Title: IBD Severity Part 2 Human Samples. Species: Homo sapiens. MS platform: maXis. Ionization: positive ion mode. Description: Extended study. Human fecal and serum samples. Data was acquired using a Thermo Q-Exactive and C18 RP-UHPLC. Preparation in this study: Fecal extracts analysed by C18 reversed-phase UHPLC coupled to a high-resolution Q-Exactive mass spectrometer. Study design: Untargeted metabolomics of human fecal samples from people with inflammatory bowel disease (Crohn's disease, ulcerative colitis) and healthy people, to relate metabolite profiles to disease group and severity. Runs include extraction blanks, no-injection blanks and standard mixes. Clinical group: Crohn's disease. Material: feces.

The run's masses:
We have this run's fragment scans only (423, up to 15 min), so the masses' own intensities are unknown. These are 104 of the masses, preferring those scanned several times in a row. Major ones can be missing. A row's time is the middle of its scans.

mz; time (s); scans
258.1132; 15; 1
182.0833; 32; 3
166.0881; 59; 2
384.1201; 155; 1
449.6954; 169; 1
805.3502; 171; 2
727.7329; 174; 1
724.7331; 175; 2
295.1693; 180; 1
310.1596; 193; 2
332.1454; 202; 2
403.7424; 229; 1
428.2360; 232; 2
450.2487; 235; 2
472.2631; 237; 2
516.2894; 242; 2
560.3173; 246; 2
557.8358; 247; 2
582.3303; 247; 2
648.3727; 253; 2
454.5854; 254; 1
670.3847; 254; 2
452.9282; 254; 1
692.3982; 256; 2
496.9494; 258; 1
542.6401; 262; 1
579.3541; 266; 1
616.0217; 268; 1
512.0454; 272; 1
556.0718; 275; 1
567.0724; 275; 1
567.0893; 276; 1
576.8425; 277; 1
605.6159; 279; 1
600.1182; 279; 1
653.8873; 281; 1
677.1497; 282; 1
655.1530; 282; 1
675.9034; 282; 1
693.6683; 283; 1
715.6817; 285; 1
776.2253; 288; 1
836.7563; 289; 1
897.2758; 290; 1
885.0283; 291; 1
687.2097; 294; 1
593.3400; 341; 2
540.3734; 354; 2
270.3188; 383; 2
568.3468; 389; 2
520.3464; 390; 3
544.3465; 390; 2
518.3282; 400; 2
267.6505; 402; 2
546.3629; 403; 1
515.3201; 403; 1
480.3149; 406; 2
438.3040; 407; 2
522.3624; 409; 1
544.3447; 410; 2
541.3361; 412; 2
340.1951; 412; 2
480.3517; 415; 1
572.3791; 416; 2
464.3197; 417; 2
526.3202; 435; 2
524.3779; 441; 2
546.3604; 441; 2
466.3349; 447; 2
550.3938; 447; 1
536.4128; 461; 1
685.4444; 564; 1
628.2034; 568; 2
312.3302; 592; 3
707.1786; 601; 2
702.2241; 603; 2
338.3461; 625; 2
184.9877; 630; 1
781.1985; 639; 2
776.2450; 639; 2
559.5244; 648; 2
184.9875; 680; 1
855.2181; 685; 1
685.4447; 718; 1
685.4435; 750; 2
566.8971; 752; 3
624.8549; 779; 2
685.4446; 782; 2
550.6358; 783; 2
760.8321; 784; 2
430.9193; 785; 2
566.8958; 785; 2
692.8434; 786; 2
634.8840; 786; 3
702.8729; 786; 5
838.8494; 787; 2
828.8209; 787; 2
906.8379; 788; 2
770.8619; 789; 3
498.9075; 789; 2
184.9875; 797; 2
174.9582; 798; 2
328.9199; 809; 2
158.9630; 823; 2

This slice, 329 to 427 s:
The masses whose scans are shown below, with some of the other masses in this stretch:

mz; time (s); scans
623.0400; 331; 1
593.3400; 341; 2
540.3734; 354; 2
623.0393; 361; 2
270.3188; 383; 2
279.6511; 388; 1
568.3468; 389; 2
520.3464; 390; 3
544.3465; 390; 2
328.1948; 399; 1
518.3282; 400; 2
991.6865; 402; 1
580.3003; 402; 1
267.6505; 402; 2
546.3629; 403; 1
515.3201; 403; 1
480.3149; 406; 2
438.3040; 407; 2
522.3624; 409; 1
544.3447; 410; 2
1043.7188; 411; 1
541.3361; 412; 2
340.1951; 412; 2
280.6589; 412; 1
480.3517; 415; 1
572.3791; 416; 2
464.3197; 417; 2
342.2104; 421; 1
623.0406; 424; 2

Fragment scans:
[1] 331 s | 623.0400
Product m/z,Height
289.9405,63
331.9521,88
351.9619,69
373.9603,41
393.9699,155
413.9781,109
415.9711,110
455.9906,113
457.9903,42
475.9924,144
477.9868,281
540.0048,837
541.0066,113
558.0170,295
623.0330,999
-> Reads as inorganic or metal-containing ion. This scan alone may not settle the call. (p = 0.72)

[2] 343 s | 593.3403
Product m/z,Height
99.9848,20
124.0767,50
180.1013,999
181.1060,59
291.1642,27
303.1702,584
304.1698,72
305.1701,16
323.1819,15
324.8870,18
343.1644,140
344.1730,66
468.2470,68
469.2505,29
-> C33H45N4O6+; most likely C33H44N4O6 as [M+H]+. No structure assigned. This scan alone may not settle the call. (p = 0.77).
Fragment ions: 344.1730 C22H22N3O+ | 304.1698 C21H22NO+ | 180.1013 C10H14NO2+ | 124.0767 C7H10NO+
Structure candidates for C33H44N4O6 [M+H]+, most likely first: 34% Urobilinogen, CCC1=C(C)C(Cc2[nH]c(Cc3[nH]c(CC4NC(=O)C(C)=C4CC)c(C)c3CCC(=O)O)c(CCC(=O)O)c2C)NC1=O | 10% CCC1=C(C)C(Cc2[nH]c(Cc3[nH]c(CC4NC(=O)C(CC)=C4C)c(C)c3CCC(=O)O)c(CCC(=O)O)c2C)NC1=O | 56% none of these

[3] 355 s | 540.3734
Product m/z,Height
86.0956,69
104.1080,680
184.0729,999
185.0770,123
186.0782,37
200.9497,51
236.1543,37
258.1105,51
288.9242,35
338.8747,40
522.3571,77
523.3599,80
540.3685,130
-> C26H55NO8P+; most likely C26H54NO8P as [M+H]+. No structure assigned. (p = 0.89).
Fragment ions: 540.3685 precursor | 522.3571 C26H53NO7P+ (H2O lost) | 104.1080 C5H14NO+ | 86.0956 C5H12N+

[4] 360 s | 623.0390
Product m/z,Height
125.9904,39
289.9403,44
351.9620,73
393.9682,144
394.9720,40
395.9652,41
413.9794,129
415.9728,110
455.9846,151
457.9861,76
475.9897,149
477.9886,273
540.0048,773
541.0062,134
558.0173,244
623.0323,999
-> Reads as inorganic or metal-containing ion. This scan alone may not settle the call. (p = 0.75)

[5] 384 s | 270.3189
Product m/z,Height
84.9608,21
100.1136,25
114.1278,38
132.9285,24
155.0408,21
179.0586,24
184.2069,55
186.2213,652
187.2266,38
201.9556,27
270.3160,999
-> Ion formula probably C18H40N+. This scan alone may not settle the call. (p = 0.89).
Fragment ions: 270.3160 precursor | 186.2213 C12H28N+ (C6H12 lost) | 184.2069 C12H26N+ (C6H14 lost) | 114.1278 C7H16N+

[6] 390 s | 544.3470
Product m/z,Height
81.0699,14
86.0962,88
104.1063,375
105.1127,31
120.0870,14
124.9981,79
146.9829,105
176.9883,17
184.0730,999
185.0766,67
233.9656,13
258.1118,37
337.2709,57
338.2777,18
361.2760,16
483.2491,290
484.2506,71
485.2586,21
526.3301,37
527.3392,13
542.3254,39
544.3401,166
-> Probably LPC 20:4, C28H50NO7P, as [M+H]+. This scan alone may not settle the call. (p = 0.84).
Fragment ions: 544.3401 precursor | 337.2709 C21H37O3+ | 146.9829 C4H4O4P+ | 124.9981 C2H6O4P+ | 104.1063 C5H14NO+ | 86.0962 C5H12N+

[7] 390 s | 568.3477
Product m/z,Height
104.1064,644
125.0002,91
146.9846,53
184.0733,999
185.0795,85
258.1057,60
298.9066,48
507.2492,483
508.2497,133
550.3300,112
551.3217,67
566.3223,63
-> Probably LPC 22:6, C30H50NO7P, as [M+H]+. (p = 0.85).
Fragment ions: 550.3300 C30H49NO6P+ (H2O lost) | 146.9846 C4H4O4P+ | 125.0002 C2H6O4P+ | 104.1064 C5H14NO+

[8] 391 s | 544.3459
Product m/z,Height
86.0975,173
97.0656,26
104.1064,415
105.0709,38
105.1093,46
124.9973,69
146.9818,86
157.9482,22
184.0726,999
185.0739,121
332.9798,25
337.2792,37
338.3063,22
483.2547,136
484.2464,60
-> Probably LPC 20:4, C28H50NO7P, as [M+H]+. (p = 0.86).
Fragment ions: 146.9818 C4H4O4P+ | 124.9973 C2H6O4P+ | 104.1064 C5H14NO+ | 86.0975 C5H12N+

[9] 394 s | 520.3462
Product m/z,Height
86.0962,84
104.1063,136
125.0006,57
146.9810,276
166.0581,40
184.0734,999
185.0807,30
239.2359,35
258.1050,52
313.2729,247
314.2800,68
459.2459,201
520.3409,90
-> Tentatively the lipid LPC 18:2 (C26H50NO7P, [M+H]+). (p = 0.54).
Fragment ions: 520.3409 precursor | 313.2729 C19H37O3+ | 125.0006 C2H6O4P+ | 104.1063 C5H14NO+ | 86.0962 C5H12N+

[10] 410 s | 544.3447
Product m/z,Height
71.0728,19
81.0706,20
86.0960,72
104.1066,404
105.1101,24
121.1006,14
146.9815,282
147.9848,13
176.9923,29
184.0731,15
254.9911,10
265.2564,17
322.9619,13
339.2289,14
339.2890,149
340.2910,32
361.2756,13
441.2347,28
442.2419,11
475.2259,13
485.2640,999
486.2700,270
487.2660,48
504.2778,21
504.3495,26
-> Tentatively the lipid LPC 18:1 (C26H52NO7P, [M+Na]+). (p = 0.59).
Fragment ions: 485.2640 C23H43NaO7P+ (C3H9N lost) | 104.1066 C5H14NO+ | 86.0960 C5H12N+

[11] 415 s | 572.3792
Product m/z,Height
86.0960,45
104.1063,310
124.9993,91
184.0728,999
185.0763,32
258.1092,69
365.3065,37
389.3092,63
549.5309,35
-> Lipid LPC 22:4 (C30H54NO7P, [M+H]+); chains and positions are not fixed. This scan alone may not settle the call. (p = 0.93).
Fragment ions: 124.9993 C2H6O4P+ | 104.1063 C5H14NO+ | 86.0960 C5H12N+

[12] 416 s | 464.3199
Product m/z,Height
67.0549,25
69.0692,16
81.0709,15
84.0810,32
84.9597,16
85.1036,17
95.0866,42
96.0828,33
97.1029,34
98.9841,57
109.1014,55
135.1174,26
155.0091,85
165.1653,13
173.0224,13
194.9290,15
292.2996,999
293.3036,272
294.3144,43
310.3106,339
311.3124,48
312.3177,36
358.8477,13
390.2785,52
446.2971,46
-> Ion formula probably C23H47NO6P+. This scan alone may not settle the call. (p = 0.55).
Fragment ions: 446.2971 C23H45NO5P+ (H2O lost) | 310.3106 C20H40NO+ | 294.3144 C20H40N+ | 292.2996 C20H38N+ | 155.0091 C3H8O5P+ | 109.1014 C8H13+ | 98.9841 H4O4P+ | 95.0866 C7H11+
Structure candidates for C23H46NO6P [M+H]+, most likely first: 6% CCCCCC=CCC=CCCCCCCCCNCCOP(=O)(O)OCC(O)CO (in silico) | 94% none of these

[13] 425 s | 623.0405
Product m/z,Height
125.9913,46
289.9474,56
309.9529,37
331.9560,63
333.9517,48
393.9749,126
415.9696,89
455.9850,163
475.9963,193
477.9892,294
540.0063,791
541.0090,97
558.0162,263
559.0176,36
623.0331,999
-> Reads as inorganic or metal-containing ion. This scan alone may not settle the call. (p = 0.76)

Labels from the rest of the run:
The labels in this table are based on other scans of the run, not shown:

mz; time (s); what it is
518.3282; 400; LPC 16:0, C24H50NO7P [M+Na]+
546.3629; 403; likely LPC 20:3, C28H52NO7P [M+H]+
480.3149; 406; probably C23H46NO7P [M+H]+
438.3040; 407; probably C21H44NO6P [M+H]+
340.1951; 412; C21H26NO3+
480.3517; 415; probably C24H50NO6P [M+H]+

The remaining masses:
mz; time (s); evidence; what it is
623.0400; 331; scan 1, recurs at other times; probably an inorganic or metal-containing ion (perhaps background, or a peak's tail)
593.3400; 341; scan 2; probably C33H44N4O6 [M+H]+
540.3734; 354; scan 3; probably C26H54NO8P [M+H]+
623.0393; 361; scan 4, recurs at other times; probably an inorganic or metal-containing ion (perhaps background, or a peak's tail)
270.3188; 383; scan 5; tentatively C18H40N+
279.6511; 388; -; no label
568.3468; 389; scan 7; likely LPC 22:6, C30H50NO7P [M+H]+
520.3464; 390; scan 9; tentatively LPC 18:2, C26H50NO7P [M+H]+
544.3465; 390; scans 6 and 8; likely LPC 20:4, C28H50NO7P [M+H]+
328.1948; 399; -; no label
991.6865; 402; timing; probably [2M+H]+ of the molecule that gives 518.3282 (LPC 16:0)
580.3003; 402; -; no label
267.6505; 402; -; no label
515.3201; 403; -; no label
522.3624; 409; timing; probably [M+H]+ of the molecule that gives 544.3447 (tentatively LPC 18:1)
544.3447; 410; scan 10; tentatively LPC 18:1, C26H52NO7P [M+Na]+
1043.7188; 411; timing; probably [2M+H]+ of the molecule that gives 544.3447 (tentatively LPC 18:1)
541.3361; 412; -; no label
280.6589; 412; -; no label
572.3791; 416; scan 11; likely LPC 22:4, C30H54NO7P [M+H]+
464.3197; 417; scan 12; tentatively C23H47NO6P+
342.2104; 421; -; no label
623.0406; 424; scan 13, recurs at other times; probably an inorganic or metal-containing ion (perhaps background, or a peak's tail)

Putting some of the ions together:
- At 400 s, 2 masses probably come from one molecule, LPC 16:0 (C24H50NO7P): 518.3282 [M+Na]+ and 991.6865 [2M+H]+.
- At 410 s, 3 masses probably come from one molecule, tentatively LPC 18:1 (C26H52NO7P): 544.3447 [M+Na]+, 522.3624 [M+H]+ and 1043.7188 [2M+H]+.